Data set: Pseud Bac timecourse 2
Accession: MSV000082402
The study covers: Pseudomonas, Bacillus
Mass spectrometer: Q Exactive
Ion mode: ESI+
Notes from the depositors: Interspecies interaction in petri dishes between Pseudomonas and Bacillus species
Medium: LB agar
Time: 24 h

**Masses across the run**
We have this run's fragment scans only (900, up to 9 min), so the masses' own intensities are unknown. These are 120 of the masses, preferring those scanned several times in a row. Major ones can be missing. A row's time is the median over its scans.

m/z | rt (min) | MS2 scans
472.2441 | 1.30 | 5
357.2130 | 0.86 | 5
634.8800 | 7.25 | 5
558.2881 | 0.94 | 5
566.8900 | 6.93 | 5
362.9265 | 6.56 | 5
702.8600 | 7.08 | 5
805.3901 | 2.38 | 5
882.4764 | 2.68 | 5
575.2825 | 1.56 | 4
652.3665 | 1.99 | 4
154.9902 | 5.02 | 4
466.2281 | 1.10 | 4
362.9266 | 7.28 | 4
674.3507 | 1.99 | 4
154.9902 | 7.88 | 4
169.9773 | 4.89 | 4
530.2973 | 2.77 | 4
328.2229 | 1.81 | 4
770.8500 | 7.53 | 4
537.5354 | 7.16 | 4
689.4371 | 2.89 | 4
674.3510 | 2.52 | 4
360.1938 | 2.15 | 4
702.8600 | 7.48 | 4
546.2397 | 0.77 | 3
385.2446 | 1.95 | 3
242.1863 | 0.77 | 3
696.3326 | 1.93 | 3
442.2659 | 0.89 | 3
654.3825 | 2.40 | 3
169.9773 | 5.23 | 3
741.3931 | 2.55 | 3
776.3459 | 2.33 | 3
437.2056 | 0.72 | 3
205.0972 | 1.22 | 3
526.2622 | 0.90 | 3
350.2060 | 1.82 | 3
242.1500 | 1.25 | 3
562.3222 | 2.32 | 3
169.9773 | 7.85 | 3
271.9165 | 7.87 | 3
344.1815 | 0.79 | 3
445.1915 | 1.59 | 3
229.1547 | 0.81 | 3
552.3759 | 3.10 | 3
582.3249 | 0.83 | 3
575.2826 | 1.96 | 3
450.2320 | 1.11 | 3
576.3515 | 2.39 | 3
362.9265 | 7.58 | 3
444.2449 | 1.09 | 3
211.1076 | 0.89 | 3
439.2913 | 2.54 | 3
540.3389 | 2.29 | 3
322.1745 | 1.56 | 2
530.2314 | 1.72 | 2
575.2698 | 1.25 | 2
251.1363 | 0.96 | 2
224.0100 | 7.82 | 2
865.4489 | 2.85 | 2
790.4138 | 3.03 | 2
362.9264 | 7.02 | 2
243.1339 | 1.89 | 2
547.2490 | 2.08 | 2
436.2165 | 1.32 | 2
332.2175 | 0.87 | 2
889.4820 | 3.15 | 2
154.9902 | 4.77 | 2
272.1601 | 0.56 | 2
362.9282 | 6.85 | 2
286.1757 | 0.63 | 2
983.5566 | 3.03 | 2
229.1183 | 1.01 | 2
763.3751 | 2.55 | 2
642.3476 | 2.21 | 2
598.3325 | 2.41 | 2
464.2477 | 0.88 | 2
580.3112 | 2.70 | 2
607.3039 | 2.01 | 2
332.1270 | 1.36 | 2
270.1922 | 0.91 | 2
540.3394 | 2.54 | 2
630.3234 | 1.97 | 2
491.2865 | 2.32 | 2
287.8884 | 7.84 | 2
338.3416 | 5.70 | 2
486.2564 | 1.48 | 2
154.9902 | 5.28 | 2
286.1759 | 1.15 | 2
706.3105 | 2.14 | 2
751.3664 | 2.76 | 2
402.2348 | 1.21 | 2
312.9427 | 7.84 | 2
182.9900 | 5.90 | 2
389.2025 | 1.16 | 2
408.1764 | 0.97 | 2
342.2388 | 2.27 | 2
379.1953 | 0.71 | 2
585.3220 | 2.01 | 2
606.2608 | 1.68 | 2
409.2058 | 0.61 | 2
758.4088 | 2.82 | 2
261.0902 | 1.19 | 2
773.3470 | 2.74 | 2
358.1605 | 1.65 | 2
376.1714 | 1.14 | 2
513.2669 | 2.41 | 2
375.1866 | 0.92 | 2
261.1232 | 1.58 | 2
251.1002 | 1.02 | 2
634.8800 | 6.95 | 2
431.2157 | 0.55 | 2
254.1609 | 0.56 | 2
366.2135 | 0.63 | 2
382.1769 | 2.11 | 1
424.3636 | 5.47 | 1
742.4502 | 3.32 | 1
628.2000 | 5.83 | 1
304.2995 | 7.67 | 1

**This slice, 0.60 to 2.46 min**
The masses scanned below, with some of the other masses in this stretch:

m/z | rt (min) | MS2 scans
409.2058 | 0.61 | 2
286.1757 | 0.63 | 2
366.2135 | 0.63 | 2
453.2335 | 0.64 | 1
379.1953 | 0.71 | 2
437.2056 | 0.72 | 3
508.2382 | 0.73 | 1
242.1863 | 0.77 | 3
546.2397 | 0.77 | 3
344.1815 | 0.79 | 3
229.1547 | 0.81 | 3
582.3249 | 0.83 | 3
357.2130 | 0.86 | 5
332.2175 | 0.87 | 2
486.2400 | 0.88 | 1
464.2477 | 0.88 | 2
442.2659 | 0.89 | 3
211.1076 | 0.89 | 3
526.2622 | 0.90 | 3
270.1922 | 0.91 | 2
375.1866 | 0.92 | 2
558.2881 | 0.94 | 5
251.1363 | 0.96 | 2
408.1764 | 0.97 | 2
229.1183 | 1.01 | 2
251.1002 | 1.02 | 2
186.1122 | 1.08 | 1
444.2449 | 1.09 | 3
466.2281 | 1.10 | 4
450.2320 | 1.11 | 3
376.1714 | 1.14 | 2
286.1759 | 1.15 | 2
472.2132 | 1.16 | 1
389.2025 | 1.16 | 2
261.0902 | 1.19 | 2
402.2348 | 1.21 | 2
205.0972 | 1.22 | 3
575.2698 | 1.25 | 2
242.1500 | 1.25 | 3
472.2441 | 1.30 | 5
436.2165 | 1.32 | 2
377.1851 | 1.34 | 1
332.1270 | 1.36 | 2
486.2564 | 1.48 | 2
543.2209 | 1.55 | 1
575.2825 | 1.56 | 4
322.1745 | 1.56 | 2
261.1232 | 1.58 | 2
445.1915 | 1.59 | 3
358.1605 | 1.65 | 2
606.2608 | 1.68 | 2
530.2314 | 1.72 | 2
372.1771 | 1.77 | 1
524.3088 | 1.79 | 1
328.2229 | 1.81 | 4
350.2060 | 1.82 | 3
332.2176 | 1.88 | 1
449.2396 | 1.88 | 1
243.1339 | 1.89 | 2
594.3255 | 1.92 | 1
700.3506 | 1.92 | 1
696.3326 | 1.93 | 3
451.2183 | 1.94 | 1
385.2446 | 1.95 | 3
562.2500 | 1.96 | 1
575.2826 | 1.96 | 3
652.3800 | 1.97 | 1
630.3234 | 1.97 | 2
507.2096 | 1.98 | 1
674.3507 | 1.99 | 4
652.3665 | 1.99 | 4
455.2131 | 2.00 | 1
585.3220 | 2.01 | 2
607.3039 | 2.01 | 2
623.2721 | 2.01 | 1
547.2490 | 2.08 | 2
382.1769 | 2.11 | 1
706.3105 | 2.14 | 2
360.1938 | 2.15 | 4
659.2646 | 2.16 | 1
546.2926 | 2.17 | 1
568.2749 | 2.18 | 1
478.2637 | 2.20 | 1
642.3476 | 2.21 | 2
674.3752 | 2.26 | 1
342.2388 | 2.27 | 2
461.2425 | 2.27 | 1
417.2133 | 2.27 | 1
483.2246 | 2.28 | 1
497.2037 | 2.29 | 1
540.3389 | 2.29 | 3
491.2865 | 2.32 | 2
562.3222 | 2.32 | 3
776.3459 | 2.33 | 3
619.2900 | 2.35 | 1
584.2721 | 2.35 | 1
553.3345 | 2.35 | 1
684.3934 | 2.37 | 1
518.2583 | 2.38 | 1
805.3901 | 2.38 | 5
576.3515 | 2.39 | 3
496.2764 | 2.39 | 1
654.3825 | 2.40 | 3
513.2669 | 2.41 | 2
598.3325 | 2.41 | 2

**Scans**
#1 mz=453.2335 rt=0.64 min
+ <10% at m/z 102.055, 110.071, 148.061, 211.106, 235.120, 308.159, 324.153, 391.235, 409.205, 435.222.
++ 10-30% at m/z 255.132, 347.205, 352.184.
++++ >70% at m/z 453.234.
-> Fragments with one fitting formula: 110.071 C5H8N3+, 102.055 C4H8NO2+. Commonly read as 110.071 (histidine immonium), though other structures fit.

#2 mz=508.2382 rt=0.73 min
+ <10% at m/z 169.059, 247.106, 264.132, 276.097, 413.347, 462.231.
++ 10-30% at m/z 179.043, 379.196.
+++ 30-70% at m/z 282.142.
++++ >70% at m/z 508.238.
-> Ion formula probably C21H35N5NaO8+. (p = 0.51).
Fragment ions: 169.059 C5H10N2NaO3+ | 179.043 C6H8N2NaO3+ | 247.106 C11H16N2NaO3+ | 264.132 C11H19N3NaO3+ | 282.142 C11H21N3NaO4+ | 379.196 C16H28N4NaO5+ (loss of C5H7NO3) | 462.231 C20H33N5NaO6+ (loss of CH2O2) | 508.238 precursor

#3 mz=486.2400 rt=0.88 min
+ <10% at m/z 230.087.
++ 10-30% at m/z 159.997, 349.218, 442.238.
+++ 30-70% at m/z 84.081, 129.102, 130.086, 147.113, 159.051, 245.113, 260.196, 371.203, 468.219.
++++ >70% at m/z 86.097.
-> Fragments with one fitting formula: 147.113 C6H15N2O2+, 130.086 C6H12NO2+, 129.102 C6H13N2O+, 86.097 C5H12N+, 84.081 C5H10N+. Commonly read as 86.097 (leucine or isoleucine immonium), 84.081 (lysine or pipecolate immonium), though other structures fit.

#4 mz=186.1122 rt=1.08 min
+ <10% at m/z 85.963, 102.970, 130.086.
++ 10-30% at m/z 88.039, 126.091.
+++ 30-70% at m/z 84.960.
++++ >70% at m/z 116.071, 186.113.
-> Ion formula probably C9H16NO3+. (p = 0.80).
Fragment ions: 88.039 C3H6NO2+ (loss of C6H10O) | 116.071 C5H10NO2+ (loss of C4H6O) | 126.091 C7H12NO+ (loss of C2H4O2) | 130.086 C6H12NO2+ (loss of C3H4O) | 186.113 precursor

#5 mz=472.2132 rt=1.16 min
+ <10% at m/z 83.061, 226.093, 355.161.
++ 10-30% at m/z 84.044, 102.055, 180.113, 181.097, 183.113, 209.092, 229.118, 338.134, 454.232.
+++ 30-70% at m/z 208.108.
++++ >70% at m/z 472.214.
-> Fragments with one fitting formula: 102.055 C4H8NO2+, 84.044 C4H6NO+, 83.061 C4H7N2+. Commonly read as 84.044 (glutamate or glutamine fragment), though other structures fit.

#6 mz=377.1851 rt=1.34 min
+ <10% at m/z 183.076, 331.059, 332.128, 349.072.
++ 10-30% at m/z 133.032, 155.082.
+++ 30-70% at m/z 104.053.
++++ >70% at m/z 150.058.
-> Fragments with one fitting formula: 155.082 C7H11N2O2+. Tentative formulas, best first: C15H29N4O5S+, score 0.31.

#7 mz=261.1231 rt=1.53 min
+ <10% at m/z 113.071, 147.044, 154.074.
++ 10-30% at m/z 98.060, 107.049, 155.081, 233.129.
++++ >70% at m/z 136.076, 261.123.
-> [M+H]+ of cyclo(tyrosyl-prolyl) (C14H16N2O3); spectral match. O=C1C(Cc2ccc(O)cc2)N=C(O)C2CCCN12 Regioisomers cannot be ruled out by MS2. Class: Carboxylic acids and derivatives.
Fragment ions: 98.060 C5H8NO+ (loss of C9H9NO2) | 107.049 C7H7O+ hydroxybenzyl | 113.071 C5H9N2O+ (loss of C9H8O2) | 136.076 C8H10NO+ tyrosine immonium | 147.044 C9H7O2+ (loss of C5H10N2O) | 155.081 C7H11N2O2+ (piece *C1N=C(O)C2CCCN2C1=O) | 233.129 C13H17N2O2+ (loss of CO) | 261.123 precursor

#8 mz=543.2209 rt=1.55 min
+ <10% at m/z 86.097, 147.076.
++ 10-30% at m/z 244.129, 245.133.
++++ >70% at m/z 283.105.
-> Elutes with scan 7, and the two masses fit one molecule, C14H16N2O3, as [M+H]+ there and [2M+Na]+ here. That would make the ion C28H32N4NaO6+.
Fragment ions: 86.097 C5H12N+ | 147.076 C5H11N2O3+ | 244.129 C10H18N3O4+ | 245.133 C19H17+ | 283.105 C14H16N2NaO3+

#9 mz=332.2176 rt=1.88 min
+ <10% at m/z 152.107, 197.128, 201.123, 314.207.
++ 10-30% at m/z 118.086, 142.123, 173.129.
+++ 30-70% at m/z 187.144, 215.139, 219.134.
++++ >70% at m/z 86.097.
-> Ion C15H30N3O5+, likely [M+H]+ of C15H29N3O5; structure open. (p = 1.00). Likely class: Polypeptides.
Fragment ions: 86.097 C5H12N+ | 118.086 C5H12NO2+ | 142.123 C8H16NO+ (loss of C7H14N2O4) | 152.107 C9H14NO+ (loss of C6H16N2O4) | 173.129 C8H17N2O2+ (loss of C7H13NO3) | 187.144 C9H19N2O2+ (loss of C6H11NO3) | 197.128 C10H17N2O2+ (loss of C5H13NO3) | 201.123 C9H17N2O3+ (loss of C6H13NO2) | 215.139 C10H19N2O3+ (loss of C5H11NO2) | 219.134 C9H19N2O4+ (loss of C6H11NO) | 314.207 C15H28N3O4+ (loss of H2O)
Ranked candidates for C15H29N3O5 [M+H]+: Ile-Thr-Val, CCC(C)C(N)C(=O)NC(C(=O)NC(C(=O)O)C(C)C)C(C)O 0.28 | Leu-Thr-Val, CC(C)CC(N)C(=O)NC(C(=O)NC(C(=O)O)C(C)C)C(C)O 0.18 | other 0.54

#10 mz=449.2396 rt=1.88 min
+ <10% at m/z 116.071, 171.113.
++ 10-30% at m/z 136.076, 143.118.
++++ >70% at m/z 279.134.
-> Ion C22H33N4O6+, likely [M+H]+ of C22H32N4O6; structure open. (p = 0.97). Likely class: Polypeptides.
Fragment ions: 116.071 C5H10NO2+ | 136.076 C8H10NO+ | 143.118 C7H15N2O+ | 171.113 C8H15N2O2+ | 279.134 C14H19N2O4+ (loss of C8H14N2O2)
Ranked candidates for C22H32N4O6 [M+H]+: CCC(C)C(NC(=O)CN)C(=O)N1CCCC1C(=O)NC(Cc1ccc(O)cc1)C(=O)O (in silico) 0.17 | CC(N)C(=O)NC(C(=O)N1CCCC1C(=O)NC(Cc1ccc(O)cc1)C(=O)O)C(C)C (in silico) 0.03 | CC(C)CC(NC(=O)CN)C(=O)N1CCCC1C(=O)NC(Cc1ccc(O)cc1)C(=O)O (in silico) 0.03 | other 0.77

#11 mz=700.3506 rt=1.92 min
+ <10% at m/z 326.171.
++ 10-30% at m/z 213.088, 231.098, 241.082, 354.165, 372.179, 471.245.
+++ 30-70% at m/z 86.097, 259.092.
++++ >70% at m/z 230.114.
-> Ion C30H50N7O12+, likely [M+H]+ of C30H49N7O12; structure open. (p = 0.99). Likely class: Carboxylic acids and derivatives.
Fragment ions: 86.097 C5H12N+ | 213.088 C10H9N6+ | 230.114 C9H16N3O4+ | 231.098 C9H15N2O5+ | 259.092 C10H15N2O6+ | 326.171 C15H24N3O5+
Ranked candidates for C30H49N7O12 [M+H]+: CCC(C)C(NC(=O)C(CCC(=O)O)NC(=O)C(N)CCC(=O)O)C(=O)NC(C(=O)N1CCCC1C(=O)NC(CC(N)=O)C(=O)O)C(C)C 0.49 | other 0.51

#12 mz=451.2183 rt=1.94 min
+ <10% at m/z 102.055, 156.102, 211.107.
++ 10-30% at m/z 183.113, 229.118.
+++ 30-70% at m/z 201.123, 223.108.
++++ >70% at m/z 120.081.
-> Ion C21H31N4O7+, likely [M+H]+ of C21H30N4O7; structure open. (p = 1.00). Likely class: Polypeptides.
Fragment ions: 102.055 C4H8NO2+ | 120.081 C8H10N+ | 156.102 C8H14NO2+ | 183.113 C9H15N2O2+ | 201.123 C9H17N2O3+ | 211.107 C10H15N2O3+ | 223.108 C11H15N2O3+ | 229.118 C10H17N2O4+
Ranked candidates for C21H30N4O7 [M+H]+: CC(C)C(NC(=O)C(N)CCC(=O)O)C(=O)NC(Cc1ccccc1)C(=O)NCC(=O)O (in silico) 0.23 | other 0.77

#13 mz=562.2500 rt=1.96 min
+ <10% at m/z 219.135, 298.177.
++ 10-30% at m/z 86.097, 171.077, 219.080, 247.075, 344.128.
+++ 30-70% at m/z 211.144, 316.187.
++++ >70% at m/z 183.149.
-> Fragments with one fitting formula: 171.077 C7H11N2O3+, 86.097 C5H12N+.

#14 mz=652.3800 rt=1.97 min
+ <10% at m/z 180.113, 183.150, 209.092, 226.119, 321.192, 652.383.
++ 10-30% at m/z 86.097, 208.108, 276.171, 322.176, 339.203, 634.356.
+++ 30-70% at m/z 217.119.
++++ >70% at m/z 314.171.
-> Fragments with one fitting formula: 86.097 C5H12N+. Tentative formulas, best first: C33H54N3O10+, score 0.35.

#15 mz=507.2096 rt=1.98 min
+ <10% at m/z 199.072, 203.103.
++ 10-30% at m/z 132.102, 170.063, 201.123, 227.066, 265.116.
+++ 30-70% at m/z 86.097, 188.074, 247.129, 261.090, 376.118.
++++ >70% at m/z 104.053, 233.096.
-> Ion C20H35N4O9S+, likely [M+H]+ of C20H34N4O9S; structure open. (p = 0.98). Likely class: Polypeptides.
Fragment ions: 86.097 C5H12N+ | 104.053 C4H10NS+ | 132.102 C6H14NO2+ | 170.063 C8H12NOS+ | 188.074 C8H14NO2S+ | 199.072 C8H11N2O4+ | 201.123 C9H17N2O3+ | 203.103 C8H15N2O4+ | 227.066 C9H11N2O5+ | 247.129 C10H19N2O5+ | 376.118 C14H22N3O7S+ (loss of C6H13NO2)
Ranked candidates for C20H34N4O9S [M+H]+: CSCCC(N)C(=O)NC(CCC(=O)O)C(=O)NC(CC(=O)O)C(=O)NC(CC(C)C)C(=O)O (in silico) 0.07 | CCC(C)C(NC(=O)C(CC(=O)O)NC(=O)C(CCC(=O)O)NC(=O)C(N)CCSC)C(=O)O (in silico) 0.05 | other 0.88

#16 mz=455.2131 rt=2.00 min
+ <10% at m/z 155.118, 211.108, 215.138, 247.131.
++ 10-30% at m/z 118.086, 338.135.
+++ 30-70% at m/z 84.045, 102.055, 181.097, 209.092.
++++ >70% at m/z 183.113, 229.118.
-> Composition C20H31N4O8+; not identified further. (p = 0.93).
Fragment ions: 84.045 C4H6NO+ | 102.055 C4H8NO2+ | 118.086 C5H12NO2+ | 155.118 C8H15N2O+ | 181.097 C9H13N2O2+ | 183.113 C9H15N2O2+ | 209.092 C10H13N2O3+ | 211.108 C10H15N2O3+ | 215.138 C10H19N2O3+ | 229.118 C10H17N2O4+ | 338.135 C15H20N3O6+ (loss of C5H11NO2)

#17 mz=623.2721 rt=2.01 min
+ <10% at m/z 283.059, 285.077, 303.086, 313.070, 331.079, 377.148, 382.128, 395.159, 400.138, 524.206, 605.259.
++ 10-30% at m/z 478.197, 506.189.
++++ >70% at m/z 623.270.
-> C31H34F3N8O3+ fits the precursor's mass; [M+H]+ of C31H33F3N8O3. Structure not assigned.
Fragment ions: 285.077 C17H9N4O+ | 303.086 C15H10F3N4+ | 313.070 C16H8F3N4+ | 395.159 C20H22F3N2O3+ | 478.197 C25H23F3N7+ (loss of C6H11NO3) | 506.189 C29H22F2N7+ | 605.259 C31H32F3N8O2+ (loss of H2O) | 623.270 precursor

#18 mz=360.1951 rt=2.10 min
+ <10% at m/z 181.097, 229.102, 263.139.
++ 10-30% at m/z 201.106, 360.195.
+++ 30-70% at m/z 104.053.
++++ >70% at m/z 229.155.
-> Ion formula probably C16H30N3O4S+. (p = 0.86).
Fragment ions: 104.053 C4H10NS+ | 181.097 C9H13N2O2+ (loss of C7H17NO2S) | 201.106 C9H17N2OS+ (loss of C7H13NO3) | 229.155 C11H21N2O3+ (loss of C5H9NOS) | 263.139 C14H19N2O3+ | 360.195 precursor

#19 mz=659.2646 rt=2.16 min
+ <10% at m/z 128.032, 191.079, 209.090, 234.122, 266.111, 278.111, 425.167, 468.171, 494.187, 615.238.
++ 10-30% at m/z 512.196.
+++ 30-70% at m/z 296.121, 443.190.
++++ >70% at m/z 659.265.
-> Ion C28H40N6NaO11+, likely [M+Na]+ of C28H40N6O11; structure open. (p = 0.91). Likely class: Polypeptides.
Fragment ions: 128.032 C3H7NNaO3+ | 191.079 C8H12N2NaO2+ | 209.090 C8H14N2NaO3+ | 266.111 C10H17N3NaO4+ | 278.111 C11H17N3NaO4+ | 296.121 C11H19N3NaO5+ | 468.171 C17H27N5NaO9+ (loss of C11H13NO2) | 512.196 C19H31N5NaO10+ (loss of C9H9NO) | 615.238 C26H36N6NaO10+ (loss of C2H4O) | 659.265 precursor

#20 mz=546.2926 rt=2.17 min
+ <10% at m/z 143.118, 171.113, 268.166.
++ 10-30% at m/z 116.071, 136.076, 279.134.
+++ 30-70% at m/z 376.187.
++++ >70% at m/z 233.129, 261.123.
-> Tentatively CC(N)C(=O)NC(C(=O)N1CCCC1C(=O)NC(Cc1ccc(O)cc1)C(=O)N1CCCC1C(=O)O)C(C)C or a related isomer (C27H39N5O7, [M+H]+). (p = 0.63). Likely class: Polypeptides.
Fragment ions: 116.071 C5H10NO2+ | 136.076 C8H10NO+ | 143.118 C7H15N2O+ | 171.113 C8H15N2O2+ | 233.129 C13H17N2O2+ | 261.123 C14H17N2O3+ | 268.166 C13H22N3O3+ | 279.134 C14H19N2O4+ | 376.187 C19H26N3O5+ (loss of C8H14N2O2)

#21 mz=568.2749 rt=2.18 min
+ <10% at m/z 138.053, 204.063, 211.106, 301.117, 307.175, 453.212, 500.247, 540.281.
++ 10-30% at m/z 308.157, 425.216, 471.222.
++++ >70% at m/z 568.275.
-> Appears at about the same time as scan 20, and together they fit one molecule, C27H39N5O7, as [M+H]+ there and [M+Na]+ here. That would make the ion C27H39N5NaO7+.
Fragment ions: 138.053 C5H9NNaO2+ | 204.063 C9H11NNaO3+ | 211.106 C8H16N2NaO3+ | 301.117 C14H15N5O3+• | 425.216 C21H30N4NaO4+ (loss of C6H9NO3) | 471.222 C22H32N4NaO6+ (loss of C5H7NO) | 500.247 C23H35N5NaO6+ (loss of C4H4O) | 568.275 precursor
Ranked candidates for C27H39N5O7 [M+Na]+: CC(N)C(=O)NC(C(=O)N1CCCC1C(=O)NC(Cc1ccc(O)cc1)C(=O)N1CCCC1C(=O)O)C(C)C 0.08 | CC(C)CC(N)C(=O)NCC(=O)N1CCCC1C(=O)NC(Cc1ccc(O)cc1)C(=O)N1CCCC1C(=O)O (in silico) 0.05 | other 0.87

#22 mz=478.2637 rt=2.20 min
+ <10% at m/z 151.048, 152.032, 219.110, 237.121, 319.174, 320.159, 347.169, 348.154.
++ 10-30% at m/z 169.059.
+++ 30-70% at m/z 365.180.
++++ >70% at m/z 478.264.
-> Ion C21H37N5NaO6+, likely [M+Na]+ of C21H37N5O6; structure open. (p = 0.99).
Fragment ions: 151.048 C5H8N2NaO2+ | 152.032 C5H7NNaO3+ | 169.059 C5H10N2NaO3+ | 219.110 C10H16N2NaO2+ | 237.121 C10H18N2NaO3+ | 319.174 C14H24N4NaO3+ (loss of C7H13NO3) | 320.159 C14H23N3NaO4+ (loss of C7H14N2O2) | 347.169 C15H24N4NaO4+ (loss of C6H13NO2) | 365.180 C15H26N4NaO5+ (loss of C6H11NO) | 478.264 precursor

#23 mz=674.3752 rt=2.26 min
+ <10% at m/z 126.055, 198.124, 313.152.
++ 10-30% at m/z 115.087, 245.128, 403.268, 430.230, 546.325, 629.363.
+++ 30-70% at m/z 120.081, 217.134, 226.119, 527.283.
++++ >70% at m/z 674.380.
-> Fragments with one fitting formula: 126.055 C6H8NO2+, 120.081 C8H10N+, 115.087 C5H11N2O+. Commonly read as 120.081 (phenylalanine immonium), though other structures fit.

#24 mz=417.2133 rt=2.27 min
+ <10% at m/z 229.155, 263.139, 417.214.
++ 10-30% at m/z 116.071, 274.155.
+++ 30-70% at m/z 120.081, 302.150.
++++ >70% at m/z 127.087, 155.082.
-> Ion C21H29N4O5+, likely [M+H]+ of C21H28N4O5; structure open. (p = 0.99). Likely class: Polypeptides.
Fragment ions: 116.071 C5H10NO2+ | 120.081 C8H10N+ | 127.087 C6H11N2O+ | 155.082 C7H11N2O2+ | 229.155 C11H21N2O3+ (loss of C10H8N2O2) | 263.139 C14H19N2O3+ (loss of C7H10N2O2) | 274.155 C15H20N3O2+ (loss of C6H9NO3) | 302.150 C16H20N3O3+ (loss of C5H9NO2) | 417.214 precursor
Ranked candidates for C21H28N4O5 [M+H]+: NCC(=O)N1CCCC1C(=O)NC(Cc1ccccc1)C(=O)N1CCCC1C(=O)O (in silico) 0.21 | other 0.79

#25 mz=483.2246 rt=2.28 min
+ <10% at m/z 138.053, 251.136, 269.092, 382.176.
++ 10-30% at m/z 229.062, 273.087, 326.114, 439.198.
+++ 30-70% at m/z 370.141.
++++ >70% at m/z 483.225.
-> Ion C20H36N4NaO6S+, likely [M+Na]+ of C20H36N4O6S; structure open. (p = 0.99). Likely class: Carboxylic acids and derivatives.
Fragment ions: 138.053 C5H9NNaO2+ | 251.136 C11H20N2NaO3+ | 326.114 C12H21N3NaO4S+ (loss of C8H15NO2) | 370.141 C14H25N3NaO5S+ (loss of C6H11NO) | 382.176 C16H29N3NaO4S+ (loss of C4H7NO2) | 439.198 C18H32N4NaO5S+ (loss of C2H4O) | 483.225 precursor
Ranked candidates for C20H36N4O6S [M+Na]+: CSCCC(NC(=O)C(N)C(C)O)C(=O)N1CCCC1C(=O)NC(CC(C)C)C(=O)O (in silico) 0.06 | CCC(C)C(NC(=O)C1CCCN1C(=O)C(CCSC)NC(=O)C(N)C(C)O)C(=O)O (in silico) 0.05 | other 0.89

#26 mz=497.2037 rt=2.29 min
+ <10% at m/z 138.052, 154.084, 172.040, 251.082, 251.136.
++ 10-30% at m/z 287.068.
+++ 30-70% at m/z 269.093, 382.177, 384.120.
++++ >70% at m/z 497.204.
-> Ion C20H34N4NaO7S+, likely [M+Na]+ of C20H34N4O7S; structure open. (p = 0.99).
Fragment ions: 138.052 C5H9NNaO2+ | 154.084 C6H13NNaO2+ | 172.040 C5H11NNaO2S+ | 251.136 C11H20N2NaO3+ | 382.177 C16H29N3NaO4S+ (loss of C4H5NO3) | 384.120 C14H23N3NaO6S+ (loss of C6H11NO) | 497.204 precursor
Ranked candidates for C20H34N4O7S [M+Na]+: CCC(C)C(NC(=O)C1CCCN1C(=O)C(CCSC)NC(=O)C(N)CC(=O)O)C(=O)O (in silico) 0.08 | CSCCC(NC(=O)C(N)CC(=O)O)C(=O)N1CCCC1C(=O)NC(CC(C)C)C(=O)O (in silico) 0.06 | other 0.86

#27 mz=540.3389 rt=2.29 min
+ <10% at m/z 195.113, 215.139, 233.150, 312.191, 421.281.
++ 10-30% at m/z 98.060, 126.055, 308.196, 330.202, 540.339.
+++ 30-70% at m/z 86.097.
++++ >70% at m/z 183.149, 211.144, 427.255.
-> Ion C26H46N5O7+, likely [M+H]+ of C26H45N5O7; structure open. (p = 1.00). Likely class: Polypeptides.
Fragment ions: 86.097 C5H12N+ | 98.060 C5H8NO+ | 126.055 C6H8NO2+ | 183.149 C10H19N2O+ | 195.113 C10H15N2O2+ | 211.144 C11H19N2O2+ | 215.139 C10H19N2O3+ | 233.150 C10H21N2O4+ | 308.196 C16H26N3O3+ | 312.191 C15H26N3O4+ | 330.202 C15H28N3O5+ | 421.281 C22H37N4O4+ (loss of C4H9NO3) | 427.255 C20H35N4O6+ (loss of C6H11NO) | 540.339 precursor
Ranked candidates for C26H45N5O7 [M+H]+: CCC(C)C(N)C(=O)N1CCCC1C(=O)N1CCCC1C(=O)NC(CC(C)C)C(=O)NC(C(=O)O)C(C)O 0.46 | CCC(C)C(N)C(=O)N1CCCC1C(=O)N1CCCC1C(=O)NC(C(=O)NC(C(=O)O)C(C)O)C(C)CC (in silico) 0.04 | CC(C)CC(N)C(=O)N1CCCC1C(=O)N1CCCC1C(=O)NC(CC(C)C)C(=O)NC(C(=O)O)C(C)O (in silico) 0.03 | other 0.47

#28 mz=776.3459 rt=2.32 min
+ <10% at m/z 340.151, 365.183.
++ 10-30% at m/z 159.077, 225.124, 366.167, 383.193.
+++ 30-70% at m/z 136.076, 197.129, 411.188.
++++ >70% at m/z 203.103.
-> Composition C35H50N7O13+; not identified further. (p = 0.97). Likely class: Polypeptides.
Fragment ions: 136.076 C8H10NO+ | 159.077 C6H11N2O3+ | 197.129 C10H17N2O2+ | 203.103 C8H15N2O4+ | 225.124 C11H17N2O3+ | 365.183 C17H25N4O5+ | 383.193 C17H27N4O6+ | 411.188 C18H27N4O7+

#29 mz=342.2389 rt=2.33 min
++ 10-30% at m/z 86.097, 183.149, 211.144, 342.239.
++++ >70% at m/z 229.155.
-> [M+H]+, C17H31N3O4, CCC(C)C(N)C(=O)N1CCCC1C(=O)NC(C(=O)O)C(C)CC, diprotin A [level 2] No standard was run, so an isomer is possible. Class: Organic acids and derivatives / Carboxylic acids and derivatives.
Fragment ions: 86.097 C5H12N+ | 183.149 C10H19N2O+ (loss of C7H13NO3) | 211.144 C11H19N2O2+ (loss of C6H13NO2) | 229.155 C11H21N2O3+ (loss of C6H11NO) | 342.239 precursor

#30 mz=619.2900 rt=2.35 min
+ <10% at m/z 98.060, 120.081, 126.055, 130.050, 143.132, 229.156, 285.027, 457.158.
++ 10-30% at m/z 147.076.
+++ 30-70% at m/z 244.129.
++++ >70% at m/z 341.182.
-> Ion C29H43N6O7S+, likely [M+H]+ of C29H42N6O7S; structure open. (p = 0.96). Likely class: Polypeptides.
Fragment ions: 98.060 C5H8NO+ | 120.081 C8H10N+ | 126.055 C6H8NO2+ | 130.050 C5H8NO3+ | 147.076 C5H11N2O3+ | 244.129 C10H18N3O4+ | 341.182 C15H25N4O5+ | 457.158 C27H25N2O3S+
Ranked candidates for C29H42N6O7S [M+H]+: CSCCC(N)C(=O)NC(Cc1ccccc1)C(=O)N1CCCC1C(=O)N1CCCC1C(=O)NC(CCC(N)=O)C(=O)O (in silico) 0.22 | other 0.78

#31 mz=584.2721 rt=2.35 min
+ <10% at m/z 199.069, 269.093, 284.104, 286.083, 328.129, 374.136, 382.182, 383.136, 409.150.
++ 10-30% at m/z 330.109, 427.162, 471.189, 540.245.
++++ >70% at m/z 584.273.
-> Ion C24H43N5NaO8S+, likely [M+Na]+ of C24H43N5O8S; structure open. (p = 0.99).
Fragment ions: 199.069 C6H12N2NaO4+ | 330.109 C11H21N3NaO5S+ | 383.136 C14H24N4NaO5S+ | 409.150 C16H26N4NaO5S+ (loss of C8H17NO3) | 427.162 C16H28N4NaO6S+ (loss of C8H15NO2) | 471.189 C18H32N4NaO7S+ (loss of C6H11NO) | 540.245 C22H39N5NaO7S+ (loss of C2H4O) | 584.273 precursor

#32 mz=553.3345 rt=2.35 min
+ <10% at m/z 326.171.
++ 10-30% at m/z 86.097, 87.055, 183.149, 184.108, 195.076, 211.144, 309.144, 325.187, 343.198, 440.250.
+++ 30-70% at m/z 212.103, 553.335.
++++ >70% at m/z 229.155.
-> Ion C26H45N6O7+, likely [M+H]+ of C26H44N6O7; structure open. (p = 0.98).
Fragment ions: 86.097 C5H12N+ | 87.055 C3H7N2O+ | 183.149 C10H19N2O+ | 184.108 C8H14N3O2+ | 195.076 C9H11N2O3+ | 211.144 C11H19N2O2+ | 212.103 C9H14N3O3+ | 229.155 C11H21N2O3+ | 309.144 C15H21N2O5+ | 325.187 C15H25N4O4+ | 326.171 C15H24N3O5+ | 343.198 C15H27N4O5+ | 440.250 C20H34N5O6+ (loss of C6H11NO) | 553.335 precursor

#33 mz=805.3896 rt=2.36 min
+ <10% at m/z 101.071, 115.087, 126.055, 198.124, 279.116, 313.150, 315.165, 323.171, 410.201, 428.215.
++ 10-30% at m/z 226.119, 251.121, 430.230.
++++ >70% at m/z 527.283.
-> Ion C37H57N8O10S+, likely [M+H]+ of C37H56N8O10S; structure open. (p = 0.93).
Fragment ions: 101.071 C4H9N2O+ | 115.087 C5H11N2O+ | 126.055 C6H8NO2+ | 198.124 C9H16N3O2+ | 226.119 C10H16N3O3+ | 323.171 C15H23N4O4+
Ranked candidates for C37H56N8O10S [M+H]+: CSCCC(N)C(=O)NC(Cc1ccccc1)C(=O)N1CCCC1C(=O)N1CCCC1C(=O)NC(CCC(N)=O)C(=O)NC(CO)C(=O)NC(C(=O)O)C(C)C (in silico) 0.19 | other 0.81

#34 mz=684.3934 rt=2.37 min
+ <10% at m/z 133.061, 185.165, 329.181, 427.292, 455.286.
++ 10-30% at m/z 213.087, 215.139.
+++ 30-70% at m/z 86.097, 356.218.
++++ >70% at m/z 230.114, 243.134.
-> Ion C31H54N7O10+, likely [M+H]+ of C31H53N7O10; structure open. (p = 0.97). Likely class: Carboxylic acids and derivatives.
Fragment ions: 86.097 C5H12N+ | 133.061 C4H9N2O3+ | 185.165 C10H21N2O+ | 213.087 C9H13N2O4+ | 215.139 C10H19N2O3+ | 230.114 C9H16N3O4+ | 243.134 C11H19N2O4+ | 427.292 C21H39N4O5+

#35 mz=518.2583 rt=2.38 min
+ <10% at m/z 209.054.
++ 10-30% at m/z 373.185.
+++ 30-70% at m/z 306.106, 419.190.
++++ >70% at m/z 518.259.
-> Ion C23H37N5NaO7+, likely [M+Na]+ of C23H37N5O7; structure open. (p = 0.98). Likely class: Polypeptides.
Fragment ions: 209.054 C7H10N2NaO4+ | 306.106 C12H17N3NaO5+ | 373.185 C17H26N4NaO4+ (loss of C6H11NO3) | 419.190 C18H28N4NaO6+ (loss of C5H9NO) | 518.259 precursor
Ranked candidates for C23H37N5O7 [M+Na]+: CCC(C)C(NC(=O)C1CCCN1C(=O)CNC(=O)C1CCC(=O)N1)C(=O)NC(C(=O)O)C(C)C (in silico) 0.15 | CC(C)CC(NC(=O)C1CCCN1C(=O)CNC(=O)C1CCC(=O)N1)C(=O)NC(C(=O)O)C(C)C (in silico) 0.07 | other 0.78

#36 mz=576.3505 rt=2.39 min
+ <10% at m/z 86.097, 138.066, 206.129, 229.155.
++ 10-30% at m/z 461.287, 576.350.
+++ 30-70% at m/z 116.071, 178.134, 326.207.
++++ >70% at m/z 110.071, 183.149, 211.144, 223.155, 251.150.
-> Ion C28H46N7O6+, likely [M+H]+ of C28H45N7O6; structure open. (p = 1.00). Likely class: Polypeptides.
Fragment ions: 86.097 C5H12N+ | 110.071 C5H8N3+ | 116.071 C5H10NO2+ | 138.066 C6H8N3O+ | 178.134 C10H16N3+ | 183.149 C10H19N2O+ | 206.129 C11H16N3O+ | 211.144 C11H19N2O2+ | 223.155 C11H19N4O+ | 229.155 C11H21N2O3+ | 251.150 C12H19N4O2+ | 326.207 C16H28N3O4+ | 461.287 C23H37N6O4+ (loss of C5H9NO2) | 576.350 precursor

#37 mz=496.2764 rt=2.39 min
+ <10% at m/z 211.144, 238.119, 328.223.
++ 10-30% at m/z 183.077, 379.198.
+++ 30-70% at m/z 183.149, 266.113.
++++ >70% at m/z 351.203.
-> Comes out with scan 35, and the two masses fit one molecule, C23H37N5O7, as [M+Na]+ there and [M+H]+ here. The ion is then C23H38N5O7+.
Fragment ions: 183.077 C8H11N2O3+ | 183.149 C10H19N2O+ | 211.144 C11H19N2O2+ | 238.119 C11H16N3O3+ | 266.113 C12H16N3O4+ | 328.223 C16H30N3O4+ (loss of C7H8N2O3) | 351.203 C17H27N4O4+ (loss of C6H11NO3) | 379.198 C18H27N4O5+ (loss of C5H11NO2)
Ranked candidates for C23H37N5O7 [M+H]+: CCC(C)C(NC(=O)C1CCCN1C(=O)CNC(=O)C1CCC(=O)N1)C(=O)NC(C(=O)O)C(C)C (in silico) 0.15 | CC(C)CC(NC(=O)C1CCCN1C(=O)CNC(=O)C1CCC(=O)N1)C(=O)NC(C(=O)O)C(C)C (in silico) 0.04 | other 0.81

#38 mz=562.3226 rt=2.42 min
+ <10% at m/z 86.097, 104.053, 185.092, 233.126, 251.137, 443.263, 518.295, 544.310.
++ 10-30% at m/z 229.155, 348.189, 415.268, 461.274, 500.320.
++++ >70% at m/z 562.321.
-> Appears at about the same time as scan 27, and the two masses fit one molecule, C26H45N5O7, as [M+H]+ there and [M+Na]+ here. Tentatively CCC(C)C(N)C(=O)N1CCCC1C(=O)N1CCCC1C(=O)NC(CC(C)C)C(=O)NC(C(=O)O)C(C)O or a related isomer (C26H45N5O7, [M+Na]+). (p = 0.52). Likely class: Polypeptides.
Fragment ions: 86.097 C5H12N+ | 185.092 C8H13N2O3+ | 229.155 C11H21N2O3+ | 233.126 C11H18N2NaO2+ | 251.137 C11H20N2NaO3+ | 348.189 C16H27N3NaO4+ | 443.263 C22H36N4NaO4+ (loss of C4H9NO3) | 461.274 C22H38N4NaO5+ (loss of C4H7NO2) | 500.320 C25H43N5NaO4+ (loss of CH2O3) | 518.295 C24H41N5NaO6+ (loss of C2H4O) | 544.310 C26H43N5NaO6+ (loss of H2O) | 562.321 precursor
Ranked candidates for C26H45N5O7 [M+Na]+: CCC(C)C(N)C(=O)N1CCCC1C(=O)N1CCCC1C(=O)NC(CC(C)C)C(=O)NC(C(=O)O)C(C)O 0.26 | CCC(C)C(N)C(=O)N1CCCC1C(=O)N1CCCC1C(=O)NC(C(=O)NC(C(=O)O)C(C)O)C(C)CC (in silico) 0.05 | CC(C)CC(N)C(=O)N1CCCC1C(=O)N1CCCC1C(=O)NC(CC(C)C)C(=O)NC(C(=O)O)C(C)O (in silico) 0.03 | CCC(C)C(NC(=O)C1CCCN1C(=O)C1CCCN1C(=O)C(N)CC(C)C)C(=O)NC(C(=O)O)C(C)O (in silico) 0.03 | other 0.63

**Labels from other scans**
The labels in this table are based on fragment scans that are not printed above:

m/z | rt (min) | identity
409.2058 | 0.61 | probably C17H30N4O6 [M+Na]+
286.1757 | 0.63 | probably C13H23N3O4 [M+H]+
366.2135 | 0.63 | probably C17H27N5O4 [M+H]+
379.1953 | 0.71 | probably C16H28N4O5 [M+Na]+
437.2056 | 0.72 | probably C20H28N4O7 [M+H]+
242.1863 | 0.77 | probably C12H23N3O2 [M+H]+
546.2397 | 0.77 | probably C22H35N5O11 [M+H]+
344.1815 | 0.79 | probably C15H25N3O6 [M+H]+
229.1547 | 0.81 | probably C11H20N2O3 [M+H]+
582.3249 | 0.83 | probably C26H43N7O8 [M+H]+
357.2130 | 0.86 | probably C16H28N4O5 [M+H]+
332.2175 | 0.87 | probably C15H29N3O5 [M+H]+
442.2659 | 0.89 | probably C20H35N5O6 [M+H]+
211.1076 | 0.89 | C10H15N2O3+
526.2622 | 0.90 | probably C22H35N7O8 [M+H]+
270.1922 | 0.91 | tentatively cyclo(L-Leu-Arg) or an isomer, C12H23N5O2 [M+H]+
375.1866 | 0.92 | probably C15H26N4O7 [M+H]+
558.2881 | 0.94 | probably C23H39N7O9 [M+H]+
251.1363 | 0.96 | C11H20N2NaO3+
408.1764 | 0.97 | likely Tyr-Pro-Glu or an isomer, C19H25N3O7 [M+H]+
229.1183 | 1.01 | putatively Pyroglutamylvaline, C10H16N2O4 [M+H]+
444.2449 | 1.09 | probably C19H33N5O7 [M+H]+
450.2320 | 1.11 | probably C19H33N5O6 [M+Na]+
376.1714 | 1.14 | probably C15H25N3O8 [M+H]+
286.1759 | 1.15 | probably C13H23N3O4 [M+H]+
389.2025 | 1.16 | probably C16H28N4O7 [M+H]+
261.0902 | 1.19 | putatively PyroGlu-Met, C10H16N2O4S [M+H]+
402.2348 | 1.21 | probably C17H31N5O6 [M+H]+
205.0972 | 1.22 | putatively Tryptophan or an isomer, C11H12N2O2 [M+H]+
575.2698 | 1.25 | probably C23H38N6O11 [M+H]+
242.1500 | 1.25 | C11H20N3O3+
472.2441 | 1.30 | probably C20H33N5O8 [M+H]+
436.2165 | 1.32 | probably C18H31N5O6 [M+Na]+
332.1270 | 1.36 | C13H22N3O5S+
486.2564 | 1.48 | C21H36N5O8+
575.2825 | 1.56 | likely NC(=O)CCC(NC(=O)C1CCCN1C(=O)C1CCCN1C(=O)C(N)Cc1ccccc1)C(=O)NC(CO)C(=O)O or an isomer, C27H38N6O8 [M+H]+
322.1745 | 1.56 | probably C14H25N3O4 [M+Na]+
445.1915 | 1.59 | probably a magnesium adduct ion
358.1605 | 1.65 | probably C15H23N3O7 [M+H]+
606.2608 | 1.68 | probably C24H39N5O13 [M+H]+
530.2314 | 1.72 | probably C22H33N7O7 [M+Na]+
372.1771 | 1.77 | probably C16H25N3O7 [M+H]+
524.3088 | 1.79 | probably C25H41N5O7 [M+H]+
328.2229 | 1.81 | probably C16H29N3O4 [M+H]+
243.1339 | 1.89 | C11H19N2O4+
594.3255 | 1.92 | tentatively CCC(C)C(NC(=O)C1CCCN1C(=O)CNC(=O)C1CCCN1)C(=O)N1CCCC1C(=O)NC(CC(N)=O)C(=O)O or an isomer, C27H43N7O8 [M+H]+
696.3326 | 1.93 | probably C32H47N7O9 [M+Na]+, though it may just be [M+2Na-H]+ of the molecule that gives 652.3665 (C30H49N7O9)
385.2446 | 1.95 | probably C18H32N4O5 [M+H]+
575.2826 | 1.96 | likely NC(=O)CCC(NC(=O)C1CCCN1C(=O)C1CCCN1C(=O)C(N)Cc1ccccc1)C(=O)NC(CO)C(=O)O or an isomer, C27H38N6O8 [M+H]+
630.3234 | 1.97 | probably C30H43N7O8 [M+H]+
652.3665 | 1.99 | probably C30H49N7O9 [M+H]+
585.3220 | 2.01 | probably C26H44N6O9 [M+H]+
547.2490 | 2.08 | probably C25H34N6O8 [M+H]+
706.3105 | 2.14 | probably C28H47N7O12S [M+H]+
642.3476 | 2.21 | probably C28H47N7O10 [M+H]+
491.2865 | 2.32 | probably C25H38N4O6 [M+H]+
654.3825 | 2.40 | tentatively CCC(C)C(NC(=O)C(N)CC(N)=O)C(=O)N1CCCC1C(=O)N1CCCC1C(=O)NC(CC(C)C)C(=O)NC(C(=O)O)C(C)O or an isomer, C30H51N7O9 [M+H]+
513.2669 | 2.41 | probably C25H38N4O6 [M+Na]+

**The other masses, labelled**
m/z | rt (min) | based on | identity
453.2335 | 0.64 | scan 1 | unlabelled
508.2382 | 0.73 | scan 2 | tentatively C21H35N5NaO8+
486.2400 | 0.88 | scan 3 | unlabelled
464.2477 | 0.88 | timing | probably [M+Na]+ of the molecule that gives 442.2659 (C20H35N5O6)
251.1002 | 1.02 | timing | probably [M+Na]+ of the molecule that gives 229.1183 (putatively Pyroglutamylvaline)
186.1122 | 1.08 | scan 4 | tentatively C9H16NO3+
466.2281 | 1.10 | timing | probably [M+Na]+ of the molecule that gives 444.2449 (C19H33N5O7)
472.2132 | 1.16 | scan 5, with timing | probably [M+2Na-H]+ of the molecule that gives 450.2320 (C19H33N5O6)
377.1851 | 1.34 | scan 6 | unlabelled
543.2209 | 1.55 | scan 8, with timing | probably [2M+Na]+ of the molecule that gives 261.1232 (putatively cyclo(tyrosyl-prolyl))
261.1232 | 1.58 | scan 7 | putatively cyclo(tyrosyl-prolyl), C14H16N2O3 [M+H]+
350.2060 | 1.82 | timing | probably [M+Na]+ of the molecule that gives 328.2229 (C16H29N3O4)
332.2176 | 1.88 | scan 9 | probably C15H29N3O5 [M+H]+
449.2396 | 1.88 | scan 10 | probably C22H32N4O6 [M+H]+
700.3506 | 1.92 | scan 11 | probably C30H49N7O12 [M+H]+
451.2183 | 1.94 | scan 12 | probably C21H30N4O7 [M+H]+
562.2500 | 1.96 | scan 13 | unlabelled
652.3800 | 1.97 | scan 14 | unlabelled
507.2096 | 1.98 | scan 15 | probably C20H34N4O9S [M+H]+
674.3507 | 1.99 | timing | probably [M+Na]+ of the molecule that gives 652.3665 (C30H49N7O9)
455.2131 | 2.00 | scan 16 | C20H31N4O8+
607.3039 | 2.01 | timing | probably [M+Na]+ of the molecule that gives 585.3220 (C26H44N6O9)
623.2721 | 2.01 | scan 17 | probably C31H33F3N8O3 [M+H]+
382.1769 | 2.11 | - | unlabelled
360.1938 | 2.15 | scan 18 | tentatively C16H30N3O4S+
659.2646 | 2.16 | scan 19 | probably C28H40N6O11 [M+Na]+
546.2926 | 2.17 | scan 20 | tentatively CC(N)C(=O)NC(C(=O)N1CCCC1C(=O)NC(Cc1ccc(O)cc1)C(=O)N1CCCC1C(=O)O)C(C)C or an isomer, C27H39N5O7 [M+H]+
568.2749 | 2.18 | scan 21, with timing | probably [M+Na]+ of the molecule that gives 546.2926 (C27H39N5O7)
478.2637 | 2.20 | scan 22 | probably C21H37N5O6 [M+Na]+
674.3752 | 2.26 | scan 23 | unlabelled
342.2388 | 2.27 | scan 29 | putatively diprotin A or an isomer, C17H31N3O4 [M+H]+
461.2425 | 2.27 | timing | probably [M+H]+ of the molecule that gives 483.2246 (C20H36N4O6S)
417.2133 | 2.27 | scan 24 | probably C21H28N4O5 [M+H]+
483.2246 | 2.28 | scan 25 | probably C20H36N4O6S [M+Na]+
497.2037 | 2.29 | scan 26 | probably C20H34N4O7S [M+Na]+
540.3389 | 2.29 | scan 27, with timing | probably [M+H]+ of the molecule that gives 562.3222 (C26H45N5O7)
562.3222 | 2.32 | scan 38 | tentatively CCC(C)C(N)C(=O)N1CCCC1C(=O)N1CCCC1C(=O)NC(CC(C)C)C(=O)NC(C(=O)O)C(C)O or an isomer, C26H45N5O7 [M+Na]+
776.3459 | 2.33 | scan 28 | C35H50N7O13+
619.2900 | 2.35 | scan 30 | probably C29H42N6O7S [M+H]+
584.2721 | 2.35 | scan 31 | probably C24H43N5O8S [M+Na]+
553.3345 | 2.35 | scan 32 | probably C26H44N6O7 [M+H]+
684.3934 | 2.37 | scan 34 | probably C31H53N7O10 [M+H]+
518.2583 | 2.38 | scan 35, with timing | probably [M+Na]+ of the molecule that gives 496.2764 (C23H37N5O7)
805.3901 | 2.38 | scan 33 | probably C37H56N8O10S [M+H]+
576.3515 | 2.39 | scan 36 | probably C28H45N7O6 [M+H]+
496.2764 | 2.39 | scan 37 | probably C23H37N5O7 [M+H]+
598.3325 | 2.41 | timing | probably [M+Na]+ of the molecule that gives 576.3515 (C28H45N7O6)

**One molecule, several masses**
- At 0.89 min, 2 masses probably come from one molecule, C20H35N5O6: 442.2659 [M+H]+ and 464.2477 [M+Na]+.
- At 1.01 min, 2 masses probably come from one molecule, putatively Pyroglutamylvaline (C10H16N2O4): 229.1183 [M+H]+ and 251.1002 [M+Na]+.
- At 1.09 min, 2 masses probably come from one molecule, C19H33N5O7: 444.2449 [M+H]+ and 466.2281 [M+Na]+.
- At 1.11 min, 2 masses probably come from one molecule, C19H33N5O6: 450.2320 [M+Na]+ and 472.2132 [M+2Na-H]+.
- At 1.58 min, 2 masses probably come from one molecule, putatively cyclo(tyrosyl-prolyl) (C14H16N2O3): 261.1232 [M+H]+ and 543.2209 [2M+Na]+.
- At 1.81 min, 2 masses probably come from one molecule, C16H29N3O4: 328.2229 [M+H]+ and 350.2060 [M+Na]+.
- At 1.99 min, 2 masses probably come from one molecule, C30H49N7O9: 652.3665 [M+H]+ and 674.3507 [M+Na]+.
- At 2.01 min, 2 masses probably come from one molecule, C26H44N6O9: 585.3220 [M+H]+ and 607.3039 [M+Na]+.
- At 2.17 min, 2 masses probably come from one molecule, tentatively CC(N)C(=O)NC(C(=O)N1CCCC1C(=O)NC(Cc1ccc(O)cc1)C(=O)N1CCCC1C(=O)O)C(C)C or an isomer (C27H39N5O7): 546.2926 [M+H]+ and 568.2749 [M+Na]+.
- At 2.28 min, 2 masses probably come from one molecule, C20H36N4O6S: 483.2246 [M+Na]+ and 461.2425 [M+H]+.
- At 2.32 min, 2 masses probably come from one molecule, tentatively CCC(C)C(N)C(=O)N1CCCC1C(=O)N1CCCC1C(=O)NC(CC(C)C)C(=O)NC(C(=O)O)C(C)O or an isomer (C26H45N5O7): 562.3222 [M+Na]+ and 540.3389 [M+H]+.
- At 2.39 min, 2 masses probably come from one molecule, C28H45N7O6: 576.3515 [M+H]+ and 598.3325 [M+Na]+.
- At 2.39 min, 2 masses probably come from one molecule, C23H37N5O7: 496.2764 [M+H]+ and 518.2583 [M+Na]+.